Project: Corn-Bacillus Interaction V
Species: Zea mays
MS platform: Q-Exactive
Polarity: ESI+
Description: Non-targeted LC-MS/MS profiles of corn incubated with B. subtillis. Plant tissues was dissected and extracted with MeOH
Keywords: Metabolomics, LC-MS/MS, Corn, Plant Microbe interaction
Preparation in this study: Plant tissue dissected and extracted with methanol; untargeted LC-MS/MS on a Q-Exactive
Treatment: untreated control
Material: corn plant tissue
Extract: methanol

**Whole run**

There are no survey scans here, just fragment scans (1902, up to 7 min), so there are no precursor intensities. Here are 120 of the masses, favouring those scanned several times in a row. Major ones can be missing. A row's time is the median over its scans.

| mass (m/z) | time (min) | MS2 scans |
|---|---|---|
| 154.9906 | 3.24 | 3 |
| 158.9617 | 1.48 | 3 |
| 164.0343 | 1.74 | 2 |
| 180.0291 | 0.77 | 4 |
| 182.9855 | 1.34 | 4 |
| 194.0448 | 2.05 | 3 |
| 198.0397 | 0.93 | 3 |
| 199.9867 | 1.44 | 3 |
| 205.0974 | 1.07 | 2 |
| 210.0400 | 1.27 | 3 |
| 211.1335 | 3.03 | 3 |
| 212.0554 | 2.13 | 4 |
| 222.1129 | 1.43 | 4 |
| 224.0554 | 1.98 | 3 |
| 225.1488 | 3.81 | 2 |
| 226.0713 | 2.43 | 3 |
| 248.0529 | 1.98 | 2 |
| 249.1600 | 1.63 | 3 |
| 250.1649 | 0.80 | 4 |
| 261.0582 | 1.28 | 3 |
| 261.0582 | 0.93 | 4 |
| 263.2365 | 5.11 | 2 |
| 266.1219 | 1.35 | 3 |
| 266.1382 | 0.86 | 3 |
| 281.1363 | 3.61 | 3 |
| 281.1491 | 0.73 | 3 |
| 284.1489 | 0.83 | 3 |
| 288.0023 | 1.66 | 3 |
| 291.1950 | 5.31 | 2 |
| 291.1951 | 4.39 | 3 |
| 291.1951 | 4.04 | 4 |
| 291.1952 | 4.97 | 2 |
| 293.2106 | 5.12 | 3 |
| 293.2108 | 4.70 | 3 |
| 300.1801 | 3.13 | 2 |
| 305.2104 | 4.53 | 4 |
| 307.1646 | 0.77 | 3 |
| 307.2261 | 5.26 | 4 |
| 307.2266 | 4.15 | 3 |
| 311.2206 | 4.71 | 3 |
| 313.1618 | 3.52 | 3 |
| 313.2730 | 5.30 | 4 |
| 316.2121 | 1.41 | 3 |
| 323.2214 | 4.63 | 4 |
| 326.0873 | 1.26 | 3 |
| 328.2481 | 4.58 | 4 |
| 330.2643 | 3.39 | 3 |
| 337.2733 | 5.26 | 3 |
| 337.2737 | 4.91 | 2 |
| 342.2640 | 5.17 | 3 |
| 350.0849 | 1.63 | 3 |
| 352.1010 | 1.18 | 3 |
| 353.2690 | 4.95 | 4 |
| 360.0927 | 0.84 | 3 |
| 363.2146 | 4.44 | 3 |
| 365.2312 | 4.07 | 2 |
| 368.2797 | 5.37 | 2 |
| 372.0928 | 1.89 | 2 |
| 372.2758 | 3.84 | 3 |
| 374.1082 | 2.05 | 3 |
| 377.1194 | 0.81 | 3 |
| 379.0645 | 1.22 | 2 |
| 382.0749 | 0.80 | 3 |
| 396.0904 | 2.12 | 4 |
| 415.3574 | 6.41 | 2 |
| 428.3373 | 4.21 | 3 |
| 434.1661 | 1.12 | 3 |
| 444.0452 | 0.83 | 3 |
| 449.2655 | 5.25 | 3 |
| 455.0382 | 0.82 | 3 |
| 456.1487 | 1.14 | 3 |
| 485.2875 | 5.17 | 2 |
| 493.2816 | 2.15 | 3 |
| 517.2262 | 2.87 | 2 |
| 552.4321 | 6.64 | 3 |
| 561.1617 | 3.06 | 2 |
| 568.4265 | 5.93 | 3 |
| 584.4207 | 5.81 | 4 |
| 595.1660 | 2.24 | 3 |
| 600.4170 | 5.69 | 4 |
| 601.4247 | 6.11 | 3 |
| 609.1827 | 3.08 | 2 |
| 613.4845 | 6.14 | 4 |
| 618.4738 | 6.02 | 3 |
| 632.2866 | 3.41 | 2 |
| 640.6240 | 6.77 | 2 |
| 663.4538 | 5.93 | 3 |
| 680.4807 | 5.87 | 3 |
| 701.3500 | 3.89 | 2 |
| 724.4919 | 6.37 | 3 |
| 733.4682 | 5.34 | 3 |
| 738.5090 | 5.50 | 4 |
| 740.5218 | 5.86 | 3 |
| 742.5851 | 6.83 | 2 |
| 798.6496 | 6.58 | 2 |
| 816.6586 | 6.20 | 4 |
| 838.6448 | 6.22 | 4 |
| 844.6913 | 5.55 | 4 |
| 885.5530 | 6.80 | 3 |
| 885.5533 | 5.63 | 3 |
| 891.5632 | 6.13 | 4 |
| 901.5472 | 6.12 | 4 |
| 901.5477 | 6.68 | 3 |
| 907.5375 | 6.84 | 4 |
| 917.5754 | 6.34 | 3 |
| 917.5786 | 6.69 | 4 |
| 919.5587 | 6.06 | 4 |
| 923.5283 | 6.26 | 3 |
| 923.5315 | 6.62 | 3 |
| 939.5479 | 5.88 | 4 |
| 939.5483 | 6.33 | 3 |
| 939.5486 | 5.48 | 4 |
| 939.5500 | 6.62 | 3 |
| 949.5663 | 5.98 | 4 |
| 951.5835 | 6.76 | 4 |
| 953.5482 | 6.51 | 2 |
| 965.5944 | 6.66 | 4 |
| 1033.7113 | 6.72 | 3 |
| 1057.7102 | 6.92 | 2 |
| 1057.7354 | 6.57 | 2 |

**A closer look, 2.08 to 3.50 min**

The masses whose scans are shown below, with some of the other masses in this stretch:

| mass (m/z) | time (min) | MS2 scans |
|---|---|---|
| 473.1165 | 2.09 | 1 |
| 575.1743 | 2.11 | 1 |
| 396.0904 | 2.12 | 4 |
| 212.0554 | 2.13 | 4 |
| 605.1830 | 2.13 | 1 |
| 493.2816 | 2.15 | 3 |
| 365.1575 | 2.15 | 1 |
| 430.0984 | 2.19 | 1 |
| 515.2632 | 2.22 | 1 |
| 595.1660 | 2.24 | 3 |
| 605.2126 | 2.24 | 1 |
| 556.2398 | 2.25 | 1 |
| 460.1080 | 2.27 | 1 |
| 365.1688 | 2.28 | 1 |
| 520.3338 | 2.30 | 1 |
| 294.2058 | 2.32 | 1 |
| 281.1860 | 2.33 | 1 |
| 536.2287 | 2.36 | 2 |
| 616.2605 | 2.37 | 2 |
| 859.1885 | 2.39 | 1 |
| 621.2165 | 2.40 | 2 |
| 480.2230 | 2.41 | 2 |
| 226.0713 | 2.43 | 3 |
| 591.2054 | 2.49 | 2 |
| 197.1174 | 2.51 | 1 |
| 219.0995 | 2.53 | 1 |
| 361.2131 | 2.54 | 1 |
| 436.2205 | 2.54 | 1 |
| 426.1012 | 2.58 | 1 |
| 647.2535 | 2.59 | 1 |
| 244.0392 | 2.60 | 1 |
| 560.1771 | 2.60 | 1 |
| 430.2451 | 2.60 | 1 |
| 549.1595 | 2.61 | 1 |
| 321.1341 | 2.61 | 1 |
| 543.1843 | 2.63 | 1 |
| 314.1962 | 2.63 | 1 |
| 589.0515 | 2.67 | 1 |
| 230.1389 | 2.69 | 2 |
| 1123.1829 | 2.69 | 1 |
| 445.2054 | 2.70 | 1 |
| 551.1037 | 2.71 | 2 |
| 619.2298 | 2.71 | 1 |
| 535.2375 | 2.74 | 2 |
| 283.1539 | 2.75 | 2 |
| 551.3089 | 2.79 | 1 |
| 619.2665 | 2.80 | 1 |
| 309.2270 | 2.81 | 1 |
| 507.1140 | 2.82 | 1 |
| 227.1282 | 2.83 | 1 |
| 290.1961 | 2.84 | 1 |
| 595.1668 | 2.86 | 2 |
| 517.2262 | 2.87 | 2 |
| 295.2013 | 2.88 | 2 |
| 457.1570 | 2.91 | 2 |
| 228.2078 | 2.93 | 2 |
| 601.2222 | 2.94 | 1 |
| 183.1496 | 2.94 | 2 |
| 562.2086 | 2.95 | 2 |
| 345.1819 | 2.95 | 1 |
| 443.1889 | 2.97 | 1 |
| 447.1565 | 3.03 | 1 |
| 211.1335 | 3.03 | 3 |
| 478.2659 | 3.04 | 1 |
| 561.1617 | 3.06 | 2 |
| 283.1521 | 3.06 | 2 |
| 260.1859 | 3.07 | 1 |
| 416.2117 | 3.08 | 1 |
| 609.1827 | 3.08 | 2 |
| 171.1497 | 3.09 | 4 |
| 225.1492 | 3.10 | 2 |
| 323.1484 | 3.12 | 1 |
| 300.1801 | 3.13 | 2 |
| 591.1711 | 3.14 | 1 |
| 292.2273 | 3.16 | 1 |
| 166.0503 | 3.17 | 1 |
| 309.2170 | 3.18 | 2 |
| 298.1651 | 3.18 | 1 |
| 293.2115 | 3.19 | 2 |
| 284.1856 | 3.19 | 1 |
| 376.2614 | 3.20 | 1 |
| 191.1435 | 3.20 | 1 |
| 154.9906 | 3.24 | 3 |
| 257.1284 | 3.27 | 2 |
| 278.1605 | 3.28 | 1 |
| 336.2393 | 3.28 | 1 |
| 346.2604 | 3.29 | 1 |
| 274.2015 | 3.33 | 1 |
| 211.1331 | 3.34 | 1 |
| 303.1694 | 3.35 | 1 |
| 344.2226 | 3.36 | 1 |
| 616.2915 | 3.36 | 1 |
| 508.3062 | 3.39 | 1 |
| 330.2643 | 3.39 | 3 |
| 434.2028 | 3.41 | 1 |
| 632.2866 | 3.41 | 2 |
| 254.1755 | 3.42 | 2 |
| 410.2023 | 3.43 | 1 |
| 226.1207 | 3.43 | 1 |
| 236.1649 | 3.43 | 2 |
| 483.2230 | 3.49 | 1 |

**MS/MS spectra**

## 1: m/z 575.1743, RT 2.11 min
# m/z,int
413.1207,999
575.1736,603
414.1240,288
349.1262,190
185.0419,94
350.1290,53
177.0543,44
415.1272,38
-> Likely formula C26H32O13 ([M+Na]+, ion C26H32NaO13+). Estimated probability 0.99.
Peak formulas, by exact mass: 177.0543 C10H9O3+; 185.0419 C6H10NaO5+; 413.1207 C20H22NaO8+ loss of C6H10O5; 575.1736 C26H32NaO13+ (precursor)

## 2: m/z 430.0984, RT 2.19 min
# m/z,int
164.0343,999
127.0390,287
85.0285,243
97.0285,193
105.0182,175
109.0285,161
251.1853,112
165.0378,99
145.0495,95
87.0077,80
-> Likely formula C17H19NO12 ([M+H]+, ion C17H20NO12+). Estimated probability 0.98.
Peak formulas, by exact mass: 85.0285 C4H5O2+; 87.0077 C3H3O3+; 97.0285 C5H5O2+; 105.0182 C3H5O4+; 109.0285 C6H5O2+; 127.0390 C6H7O3+; 145.0495 C6H9O4+; 164.0343 C8H6NO3+
Candidates for C17H19NO12 [M+H]+, with the chance of each: O=C(O)CC(=O)OCC1OC(OC2Oc3ccccc3N(O)C2=O)C(O)C(O)C1O (in silico) (16%); not listed (84%)

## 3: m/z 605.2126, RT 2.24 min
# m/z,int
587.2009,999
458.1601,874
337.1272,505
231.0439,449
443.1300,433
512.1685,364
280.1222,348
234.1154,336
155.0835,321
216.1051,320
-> Mass differences fit H2O to 587.2009. No confident formula. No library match.

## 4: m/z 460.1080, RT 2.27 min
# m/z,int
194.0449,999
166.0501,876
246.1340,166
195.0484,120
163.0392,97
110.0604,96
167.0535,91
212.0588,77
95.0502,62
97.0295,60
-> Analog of DIMBOA + O-Hex (COc1ccc2c(c1)OC(OC1OC(CO)C(O)C(O)C1O)C(=O)N2O); mass difference +86.0004, +C3H2O3. (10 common, 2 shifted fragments) Likely C18H21NO13, observed as [M+H]+. Treat the relationship as a lead only.
Peak formulas, by exact mass: 95.0502 C6H7O+; 110.0604 C6H8NO+; 166.0501 C8H8NO3+; 194.0449 C9H8NO4+

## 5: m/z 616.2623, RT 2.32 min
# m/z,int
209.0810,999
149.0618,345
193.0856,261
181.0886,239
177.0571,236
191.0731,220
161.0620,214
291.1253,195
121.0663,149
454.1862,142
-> The ion is C28H42NO14+. Estimated probability 1.00. Likely class: Lignan glycosides.
Peak formulas, by exact mass: 177.0571 C13H7N+•; 181.0886 C13H11N+•; 191.0731 C14H9N+•; 193.0856 C11H13O3+; 209.0810 C11H13O4+; 291.1253 C19H17NO2+•; 454.1862 C25H28NO7+

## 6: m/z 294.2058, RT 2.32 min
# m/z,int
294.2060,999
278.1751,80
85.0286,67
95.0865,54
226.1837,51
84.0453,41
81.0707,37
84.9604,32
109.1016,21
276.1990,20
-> The ion is C17H28NO3+. Estimated probability 0.95.
Peak formulas, by exact mass: 81.0707 C6H9+; 84.0453 C4H6NO+; 85.0286 C4H5O2+; 95.0865 C7H11+ loss of C10H17NO3; 109.1016 C8H13+ loss of C9H15NO3; 278.1751 C16H24NO3+ loss of CH4; 294.2060 C17H28NO3+ (precursor)

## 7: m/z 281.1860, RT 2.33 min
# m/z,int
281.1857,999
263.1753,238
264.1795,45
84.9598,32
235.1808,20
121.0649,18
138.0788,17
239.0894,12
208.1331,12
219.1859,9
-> Likely formula C15H24N2O3 ([M+H]+, ion C15H25N2O3+). Estimated probability 0.85.
Peak formulas, by exact mass: 121.0649 C8H9O+ loss of C7H16N2O2; 208.1331 C12H18NO2+ loss of C3H7NO; 235.1808 C14H23N2O+ loss of CH2O2; 263.1753 C15H23N2O2+ loss of H2O; 281.1857 C15H25N2O3+ (precursor)

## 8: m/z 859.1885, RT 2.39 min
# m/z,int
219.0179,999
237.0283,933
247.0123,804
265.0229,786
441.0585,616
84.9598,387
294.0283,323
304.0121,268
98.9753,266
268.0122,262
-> Best ion formula, uncertain: C34H39N2O24+. This ion alone may not settle the call. Estimated probability 0.51.

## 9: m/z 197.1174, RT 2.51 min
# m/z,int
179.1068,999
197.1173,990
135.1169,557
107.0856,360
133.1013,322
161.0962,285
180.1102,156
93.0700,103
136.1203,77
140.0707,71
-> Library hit: Loliolide; C11H16O3; [M+H]+; CC1(C)CC(O)CC2(C)OC(=O)C=C12. No standard was run, so an isomer is possible.
Peak formulas, by exact mass: 93.0700 C7H9+ loss of C4H8O3; 107.0856 C8H11+ loss of C3H6O3; 133.1013 C10H13+ loss of CH2O2 + H2O; 135.1169 C10H15+ loss of CH2O3; 161.0962 C11H13O+ loss of 2 H2O; 179.1068 C11H15O2+ loss of H2O; 197.1173 C11H17O3+ (precursor)

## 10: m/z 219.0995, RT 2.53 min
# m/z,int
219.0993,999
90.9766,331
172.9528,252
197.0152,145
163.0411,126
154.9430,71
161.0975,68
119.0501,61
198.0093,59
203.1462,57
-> Appears at about the same time as scan 9, and the two masses fit one molecule, C11H16O3, as [M+H]+ there and [M+Na]+ here. That would make the ion C11H16NaO3+.

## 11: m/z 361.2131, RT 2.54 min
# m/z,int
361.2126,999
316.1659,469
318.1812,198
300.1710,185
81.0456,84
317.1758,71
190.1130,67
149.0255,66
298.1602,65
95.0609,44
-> Fragments with one fitting formula: 95.0609 C5H7N2+, 81.0456 C4H5N2+. Ranked ion formulas (unconfirmed): C20H29N2O4+ 0.15. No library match.

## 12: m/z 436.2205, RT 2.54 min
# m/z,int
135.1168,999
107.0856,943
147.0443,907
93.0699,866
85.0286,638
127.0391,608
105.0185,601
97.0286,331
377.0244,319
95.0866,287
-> Best ion formula, uncertain: C19H34NO10+. A better scan would help confirm this. Estimated probability 0.72.
Peak formulas, by exact mass: 85.0286 C4H5O2+; 93.0699 C7H9+; 97.0286 C5H5O2+; 105.0185 C3H5O4+; 107.0856 C8H11+; 127.0391 C6H7O3+; 135.1168 C10H15+; 147.0443 C9H7O2+

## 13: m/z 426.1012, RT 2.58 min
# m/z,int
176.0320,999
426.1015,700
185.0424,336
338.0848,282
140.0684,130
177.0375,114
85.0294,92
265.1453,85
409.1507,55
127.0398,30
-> Likely formula C16H21NO11 ([M+Na]+, ion C16H21NNaO11+). Estimated probability 0.81.
Peak formulas, by exact mass: 85.0294 C4H5O2+; 140.0684 C5H11NNaO2+; 176.0320 C7H7NNaO3+; 185.0424 C6H10NaO5+; 338.0848 C13H17NNaO8+ loss of C3H4O3; 426.1015 C16H21NNaO11+ (precursor)

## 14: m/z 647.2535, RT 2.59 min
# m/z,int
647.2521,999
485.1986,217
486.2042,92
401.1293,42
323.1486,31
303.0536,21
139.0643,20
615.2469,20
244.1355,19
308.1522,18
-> Best ion formula, uncertain: C27H44NaO16+. A better scan would help confirm this. Estimated probability 0.77.
Peak formulas, by exact mass: 401.1293 C14H25O13+; 485.1986 C21H34NaO11+ loss of C6H10O5; 647.2521 C27H44NaO16+ (precursor)

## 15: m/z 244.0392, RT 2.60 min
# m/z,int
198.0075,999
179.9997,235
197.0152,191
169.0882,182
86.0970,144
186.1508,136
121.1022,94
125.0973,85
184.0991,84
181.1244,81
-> No confident formula. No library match.

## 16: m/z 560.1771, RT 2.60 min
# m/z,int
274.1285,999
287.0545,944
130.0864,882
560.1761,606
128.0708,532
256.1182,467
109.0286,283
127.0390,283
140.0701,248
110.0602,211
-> Likely formula C27H29NO12 ([M+H]+, ion C27H30NO12+). Estimated probability 0.80.
Peak formulas, by exact mass: 109.0286 C6H5O2+; 110.0602 C6H8NO+; 127.0390 C6H7O3+; 128.0708 C6H10NO2+; 130.0864 C6H12NO2+; 140.0701 C7H10NO2+; 256.1182 C12H18NO5+; 274.1285 C12H20NO6+; 287.0545 C15H11O6+; 560.1761 C27H30NO12+ (precursor)

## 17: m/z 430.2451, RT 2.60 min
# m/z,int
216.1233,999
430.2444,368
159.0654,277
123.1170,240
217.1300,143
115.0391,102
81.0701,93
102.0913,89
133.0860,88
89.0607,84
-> Likely COC(=O)CCC(=O)OCCN1C(C)(C)CC(OC(=O)CCC(=O)OC)CC1(C)C (C21H35NO8, [M+H]+). Estimated probability 0.77. Likely class: Carboxylic acids and derivatives.
Peak formulas, by exact mass: 81.0701 C6H9+; 89.0607 C4H9O2+ (piece *CCC(=O)OC); 102.0913 C5H12NO+; 115.0391 C5H7O3+ (piece *C(=O)CCC(=O)OC); 123.1170 C9H15+; 133.0860 C6H13O3+; 159.0654 C7H11O4+ (piece *CCOC(=O)CCC(=O)OC); 216.1233 C10H18NO4+; 430.2444 C21H36NO8+ (precursor)
Candidates for C21H35NO8 [M+H]+, with the chance of each: COC(=O)CCC(=O)OCCN1C(C)(C)CC(OC(=O)CCC(=O)OC)CC1(C)C (77%); not listed (23%)

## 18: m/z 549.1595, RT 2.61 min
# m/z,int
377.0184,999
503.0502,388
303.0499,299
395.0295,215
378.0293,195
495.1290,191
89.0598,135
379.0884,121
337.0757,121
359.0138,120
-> Likely formula C26H28O13 ([M+H]+, ion C26H29O13+). Much of the strong signal is not assigned to this ion.

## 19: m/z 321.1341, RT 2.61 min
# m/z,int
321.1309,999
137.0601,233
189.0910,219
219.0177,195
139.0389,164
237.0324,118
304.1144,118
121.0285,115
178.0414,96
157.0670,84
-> Mass differences fit C5H8O4 to 189.0910. No confident formula. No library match.

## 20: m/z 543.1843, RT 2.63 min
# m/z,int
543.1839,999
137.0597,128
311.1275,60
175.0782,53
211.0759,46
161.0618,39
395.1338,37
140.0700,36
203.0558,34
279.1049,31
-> Likely formula C26H32O11 ([M+Na]+, ion C26H32NaO11+). A better scan would help confirm this. Estimated probability 0.73.
Peak formulas, by exact mass: 137.0597 C8H9O2+; 203.0558 C8H11O6+; 211.0759 C14H11O2+; 279.1049 C9H20NaO8+; 311.1275 C19H19O4+; 543.1839 C26H32NaO11+ (precursor)

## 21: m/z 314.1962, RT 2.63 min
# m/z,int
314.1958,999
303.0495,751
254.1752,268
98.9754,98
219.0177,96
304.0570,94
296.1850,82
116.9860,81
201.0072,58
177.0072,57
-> Best ion formula, uncertain: C16H28NO5+. A better scan would help confirm this.

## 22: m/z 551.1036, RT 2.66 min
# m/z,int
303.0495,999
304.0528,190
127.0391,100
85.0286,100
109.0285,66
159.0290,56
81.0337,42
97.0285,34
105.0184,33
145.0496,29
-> Putatively Quercetin 3-O-malonylglucoside (C24H22O15, [M+H]+): O=C(O)CC(=O)OCC1OC(Oc2c(-c3ccc(O)c(O)c3)oc3cc(O)cc(O)c3c2=O)C(O)C(O)C1O A positional isomer or stereoisomer could give the same spectrum.
Peak formulas, by exact mass: 81.0337 C5H5O+; 85.0286 C4H5O2+; 97.0285 C5H5O2+; 105.0184 C3H5O4+; 109.0285 C6H5O2+; 127.0391 C6H7O3+; 145.0496 C6H9O4+; 159.0290 C6H7O5+; 303.0495 C15H11O7+

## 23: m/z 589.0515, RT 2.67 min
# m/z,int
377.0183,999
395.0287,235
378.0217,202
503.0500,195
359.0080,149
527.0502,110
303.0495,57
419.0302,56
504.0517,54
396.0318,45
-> Mass differences fit C3H2O3 to 503.0500. Ranked ion formulas (unconfirmed): C22H23O15P2+ 0.11. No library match.

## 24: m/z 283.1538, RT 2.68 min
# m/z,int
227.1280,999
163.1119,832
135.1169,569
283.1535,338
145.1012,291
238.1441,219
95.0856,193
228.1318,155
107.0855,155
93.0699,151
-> Likely formula C15H22O5 ([M+H]+, ion C15H23O5+). Estimated probability 0.78.
Peak formulas, by exact mass: 93.0699 C7H9+ loss of C8H14O5; 95.0856 C7H11+ loss of C8H12O5; 107.0855 C8H11+ loss of C7H12O5; 135.1169 C10H15+ loss of C5H8O5; 145.1012 C11H13+ loss of C4H10O5; 163.1119 C11H15O+ loss of C4H8O4; 227.1280 C12H19O4+ loss of C3H4O; 283.1535 C15H23O5+ (precursor)

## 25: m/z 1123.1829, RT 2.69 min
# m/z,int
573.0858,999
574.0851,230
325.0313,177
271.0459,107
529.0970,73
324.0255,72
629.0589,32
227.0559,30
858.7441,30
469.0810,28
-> Appears at about the same time as scan 22, and the two masses fit one molecule, C24H22O15, as [M+H]+ there and [2M+Na]+ here. So this ion is probably C48H44NaO30+.

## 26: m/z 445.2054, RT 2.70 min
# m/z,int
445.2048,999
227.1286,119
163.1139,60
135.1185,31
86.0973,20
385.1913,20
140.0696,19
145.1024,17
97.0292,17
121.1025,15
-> Fragments with one fitting formula: 97.0292 C5H5O2+, 86.0973 C5H12N+. Commonly read as 86.0973 (leucine or isoleucine immonium), though other structures fit. No confident formula. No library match.

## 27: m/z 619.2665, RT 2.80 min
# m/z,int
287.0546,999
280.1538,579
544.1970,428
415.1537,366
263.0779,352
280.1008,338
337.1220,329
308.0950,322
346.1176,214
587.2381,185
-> Mass differences fit CH4O to 587.2381. No confident formula. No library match.

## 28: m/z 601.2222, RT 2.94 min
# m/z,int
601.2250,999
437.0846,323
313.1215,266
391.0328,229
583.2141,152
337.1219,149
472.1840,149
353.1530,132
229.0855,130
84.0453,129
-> Mass differences fit H2O to 583.2141. Fragments with one fitting formula: 84.0453 C4H6NO+. Commonly read as 84.0453 (glutamate or glutamine fragment), though other structures fit. No confident formula. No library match.

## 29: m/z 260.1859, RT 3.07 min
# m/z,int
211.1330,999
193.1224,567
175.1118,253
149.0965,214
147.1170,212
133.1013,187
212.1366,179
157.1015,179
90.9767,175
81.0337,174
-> Likely formula C13H22O4 ([M+NH4]+, ion C13H26NO4+). Estimated probability 0.98.
Peak formulas, by exact mass: 81.0337 C5H5O+; 133.1013 C10H13+; 147.1170 C11H15+; 149.0965 C10H13O+; 157.1015 C12H13+; 175.1118 C12H15O+; 193.1224 C12H17O2+; 211.1330 C12H19O3+

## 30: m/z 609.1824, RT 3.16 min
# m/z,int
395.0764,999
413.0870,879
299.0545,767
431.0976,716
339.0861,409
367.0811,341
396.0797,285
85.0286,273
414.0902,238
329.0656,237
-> Likely formula C28H32O15 ([M+H]+, ion C28H33O15+). Estimated probability 0.99.
Peak formulas, by exact mass: 85.0286 C4H5O2+; 299.0545 C16H11O6+; 329.0656 C17H13O7+; 339.0861 C19H15O6+; 367.0811 C20H15O7+; 413.0870 C21H17O9+ loss of C7H16O6; 431.0976 C21H19O10+ loss of C7H14O5

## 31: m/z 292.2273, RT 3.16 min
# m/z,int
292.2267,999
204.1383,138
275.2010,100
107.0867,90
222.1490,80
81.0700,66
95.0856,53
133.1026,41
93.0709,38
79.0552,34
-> Likely formula C18H29NO2 ([M+H]+, ion C18H30NO2+). Estimated probability 0.90.
Peak formulas, by exact mass: 79.0552 C6H7+; 81.0700 C6H9+; 93.0709 C7H9+ loss of C11H21NO2; 95.0856 C7H11+ loss of C11H19NO2; 204.1383 C13H18NO+ loss of C5H12O; 222.1490 C13H20NO2+ loss of C5H10; 275.2010 C18H27O2+ loss of NH3; 292.2267 C18H30NO2+ (precursor)

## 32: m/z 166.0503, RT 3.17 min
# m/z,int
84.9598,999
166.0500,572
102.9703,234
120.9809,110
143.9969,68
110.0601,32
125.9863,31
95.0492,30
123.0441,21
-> Probably not a sample metabolite as such: calcium adduct ion, CaC2H12N3O3+. Estimated probability 0.59.

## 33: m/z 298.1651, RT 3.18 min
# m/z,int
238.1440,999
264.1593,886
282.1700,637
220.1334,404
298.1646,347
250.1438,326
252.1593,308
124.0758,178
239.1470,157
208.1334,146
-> The ion is C15H24NO5+. Estimated probability 0.96.
Peak formulas, by exact mass: 124.0758 C7H10NO+ loss of C8H14O4; 208.1334 C12H18NO2+ loss of C3H6O3; 220.1334 C13H18NO2+ loss of C2H6O3; 238.1440 C13H20NO3+ loss of C2H4O2; 250.1438 C14H20NO3+ loss of CH4O2; 252.1593 C14H22NO3+ loss of CH2O2; 298.1646 C15H24NO5+ (precursor)

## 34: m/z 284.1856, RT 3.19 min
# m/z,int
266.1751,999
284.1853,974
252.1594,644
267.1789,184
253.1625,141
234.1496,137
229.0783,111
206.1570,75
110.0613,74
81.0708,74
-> The ion is C15H26NO4+. Estimated probability 1.00.
Peak formulas, by exact mass: 81.0708 C6H9+; 234.1496 C14H20NO2+; 252.1594 C14H22NO3+ loss of CH4O; 266.1751 C15H24NO3+ loss of H2O; 284.1853 C15H26NO4+ (precursor)

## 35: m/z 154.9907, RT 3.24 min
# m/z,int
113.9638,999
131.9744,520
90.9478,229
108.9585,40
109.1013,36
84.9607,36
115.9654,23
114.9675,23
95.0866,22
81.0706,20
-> Likely inorganic or metal-containing ion. Estimated probability 0.80.

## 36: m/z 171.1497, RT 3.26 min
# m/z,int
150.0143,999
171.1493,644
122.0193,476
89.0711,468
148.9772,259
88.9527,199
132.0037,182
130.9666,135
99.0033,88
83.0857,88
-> Best ion formula, uncertain: C9H19N2O+. The call may need more than this one scan. Much of the strong signal is not assigned to this ion.

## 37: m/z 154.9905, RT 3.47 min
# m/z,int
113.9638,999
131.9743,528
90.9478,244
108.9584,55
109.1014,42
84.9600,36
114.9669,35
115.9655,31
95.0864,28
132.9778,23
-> Likely inorganic or metal-containing ion. Estimated probability 0.80.

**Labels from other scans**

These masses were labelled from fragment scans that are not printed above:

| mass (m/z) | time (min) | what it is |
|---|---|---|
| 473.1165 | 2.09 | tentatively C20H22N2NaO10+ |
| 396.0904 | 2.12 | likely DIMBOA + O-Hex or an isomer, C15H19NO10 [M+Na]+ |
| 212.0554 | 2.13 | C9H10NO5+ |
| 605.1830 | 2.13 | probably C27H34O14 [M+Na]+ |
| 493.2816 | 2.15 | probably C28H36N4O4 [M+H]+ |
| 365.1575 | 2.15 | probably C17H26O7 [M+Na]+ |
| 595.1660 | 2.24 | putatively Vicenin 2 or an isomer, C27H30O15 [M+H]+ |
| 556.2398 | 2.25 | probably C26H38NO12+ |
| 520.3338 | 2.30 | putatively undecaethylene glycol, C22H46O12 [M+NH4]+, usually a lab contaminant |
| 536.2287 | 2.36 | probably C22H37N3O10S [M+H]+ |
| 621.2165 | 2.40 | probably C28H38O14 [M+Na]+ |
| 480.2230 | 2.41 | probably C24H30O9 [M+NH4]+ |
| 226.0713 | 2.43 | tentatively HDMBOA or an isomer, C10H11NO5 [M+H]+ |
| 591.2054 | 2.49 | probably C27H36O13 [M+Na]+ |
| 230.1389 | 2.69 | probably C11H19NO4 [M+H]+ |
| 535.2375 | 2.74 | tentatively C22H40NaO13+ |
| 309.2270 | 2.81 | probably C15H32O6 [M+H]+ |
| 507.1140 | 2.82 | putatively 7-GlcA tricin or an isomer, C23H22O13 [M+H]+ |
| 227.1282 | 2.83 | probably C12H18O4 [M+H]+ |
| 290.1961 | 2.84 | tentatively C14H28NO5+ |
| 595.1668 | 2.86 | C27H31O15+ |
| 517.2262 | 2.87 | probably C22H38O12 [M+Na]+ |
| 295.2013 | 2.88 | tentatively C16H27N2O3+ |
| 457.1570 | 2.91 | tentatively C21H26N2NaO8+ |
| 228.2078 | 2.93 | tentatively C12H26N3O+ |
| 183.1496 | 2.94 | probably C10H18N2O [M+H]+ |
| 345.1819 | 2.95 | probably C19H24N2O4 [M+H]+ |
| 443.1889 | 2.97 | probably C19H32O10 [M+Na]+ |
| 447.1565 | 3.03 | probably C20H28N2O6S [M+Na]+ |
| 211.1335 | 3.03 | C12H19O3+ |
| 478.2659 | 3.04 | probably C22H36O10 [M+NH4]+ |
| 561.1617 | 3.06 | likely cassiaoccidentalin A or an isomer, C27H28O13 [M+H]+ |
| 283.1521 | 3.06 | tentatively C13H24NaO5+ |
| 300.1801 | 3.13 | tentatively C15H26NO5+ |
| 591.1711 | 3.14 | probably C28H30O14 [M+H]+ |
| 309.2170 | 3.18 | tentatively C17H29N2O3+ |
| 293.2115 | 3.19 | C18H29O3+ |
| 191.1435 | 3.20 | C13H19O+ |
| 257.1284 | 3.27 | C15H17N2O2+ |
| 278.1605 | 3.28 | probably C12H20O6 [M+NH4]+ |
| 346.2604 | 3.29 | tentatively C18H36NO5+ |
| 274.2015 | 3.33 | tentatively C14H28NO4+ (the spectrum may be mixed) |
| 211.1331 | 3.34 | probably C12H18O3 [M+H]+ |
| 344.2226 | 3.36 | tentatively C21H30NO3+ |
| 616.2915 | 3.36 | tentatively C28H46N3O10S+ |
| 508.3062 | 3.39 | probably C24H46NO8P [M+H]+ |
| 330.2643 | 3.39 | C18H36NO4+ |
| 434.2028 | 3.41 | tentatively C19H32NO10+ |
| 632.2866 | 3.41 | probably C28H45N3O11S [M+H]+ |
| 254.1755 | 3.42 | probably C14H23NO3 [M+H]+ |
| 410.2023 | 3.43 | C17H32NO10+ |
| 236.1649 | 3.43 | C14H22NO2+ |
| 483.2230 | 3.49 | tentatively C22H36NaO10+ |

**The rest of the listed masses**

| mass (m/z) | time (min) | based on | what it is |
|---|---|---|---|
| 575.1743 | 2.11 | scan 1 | probably C26H32O13 [M+Na]+ |
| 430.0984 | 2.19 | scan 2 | probably C17H19NO12 [M+H]+ |
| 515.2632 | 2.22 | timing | probably [M+Na]+ of the molecule that gives 493.2816 (C28H36N4O4) |
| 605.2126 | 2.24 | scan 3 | no label |
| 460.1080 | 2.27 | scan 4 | probably C18H21NO13 [M+H]+ |
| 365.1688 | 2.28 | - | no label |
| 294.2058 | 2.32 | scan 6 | C17H28NO3+ |
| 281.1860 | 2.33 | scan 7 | probably C15H24N2O3 [M+H]+ |
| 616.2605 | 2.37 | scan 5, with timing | probably [M+NH4]+ of the molecule that gives 621.2165 (C28H38O14) |
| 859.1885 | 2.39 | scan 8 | tentatively C34H39N2O24+ |
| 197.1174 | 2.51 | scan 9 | putatively Loliolide, C11H16O3 [M+H]+ |
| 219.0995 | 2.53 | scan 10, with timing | probably [M+Na]+ of the molecule that gives 197.1174 (putatively Loliolide) |
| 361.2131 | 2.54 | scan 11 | no label |
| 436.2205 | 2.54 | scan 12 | tentatively C19H34NO10+ |
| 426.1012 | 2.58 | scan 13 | probably C16H21NO11 [M+Na]+ |
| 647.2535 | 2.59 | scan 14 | tentatively C27H44NaO16+ |
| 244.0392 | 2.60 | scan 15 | no label |
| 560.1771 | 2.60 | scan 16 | probably C27H29NO12 [M+H]+ |
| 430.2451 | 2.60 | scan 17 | likely COC(=O)CCC(=O)OCCN1C(C)(C)CC(OC(=O)CCC(=O)OC)CC1(C)C, C21H35NO8 [M+H]+, usually a lab contaminant |
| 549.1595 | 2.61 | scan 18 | probably C26H28O13 [M+H]+ (the spectrum may be mixed) |
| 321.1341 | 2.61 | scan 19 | no label |
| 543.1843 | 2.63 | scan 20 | probably C26H32O11 [M+Na]+ |
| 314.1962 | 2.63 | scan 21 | tentatively C16H28NO5+ |
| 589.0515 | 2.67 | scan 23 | no label |
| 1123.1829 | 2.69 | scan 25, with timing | probably [2M+Na]+ of the molecule that gives 551.1037 (putatively Quercetin 3-O-malonylglucoside or an isomer) |
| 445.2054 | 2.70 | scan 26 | no label |
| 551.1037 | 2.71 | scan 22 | putatively Quercetin 3-O-malonylglucoside or an isomer, C24H22O15 [M+H]+ |
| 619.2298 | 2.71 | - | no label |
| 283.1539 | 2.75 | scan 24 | probably C15H22O5 [M+H]+ |
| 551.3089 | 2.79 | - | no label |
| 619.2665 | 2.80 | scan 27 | no label |
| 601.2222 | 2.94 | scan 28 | no label |
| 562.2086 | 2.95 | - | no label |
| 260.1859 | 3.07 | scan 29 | probably C13H22O4 [M+NH4]+ |
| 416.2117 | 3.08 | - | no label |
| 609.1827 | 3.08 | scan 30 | probably C28H32O15 [M+H]+ |
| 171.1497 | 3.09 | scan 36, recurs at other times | tentatively C9H19N2O+ (the spectrum may be mixed) (perhaps background, or a peak's tail) |
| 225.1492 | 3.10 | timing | probably [M+H-H2O]+ of the molecule that gives 260.1859 (C13H22O4) |
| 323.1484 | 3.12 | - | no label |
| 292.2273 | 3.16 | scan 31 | probably C18H29NO2 [M+H]+ |
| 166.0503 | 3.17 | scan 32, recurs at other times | probably a calcium adduct ion (perhaps background, or a peak's tail) |
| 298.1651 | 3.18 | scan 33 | C15H24NO5+ |
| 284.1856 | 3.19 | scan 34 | C15H26NO4+ |
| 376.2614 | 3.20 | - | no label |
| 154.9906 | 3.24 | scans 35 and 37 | probably an inorganic or metal-containing ion |
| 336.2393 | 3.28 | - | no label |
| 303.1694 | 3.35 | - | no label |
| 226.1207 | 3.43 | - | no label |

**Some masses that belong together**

- At 2.15 min, 2 masses probably come from one molecule, C28H36N4O4: 493.2816 [M+H]+ and 515.2632 [M+Na]+.
- At 2.40 min, 2 masses probably come from one molecule, C28H38O14: 621.2165 [M+Na]+ and 616.2605 [M+NH4]+.
- At 2.51 min, 2 masses probably come from one molecule, putatively Loliolide (C11H16O3): 197.1174 [M+H]+ and 219.0995 [M+Na]+.
- At 2.71 min, 2 masses probably come from one molecule, putatively Quercetin 3-O-malonylglucoside or an isomer (C24H22O15): 551.1037 [M+H]+ and 1123.1829 [2M+Na]+.
- At 3.07 min, 2 masses probably come from one molecule, C13H22O4: 260.1859 [M+NH4]+ and 225.1492 [M+H-H2O]+.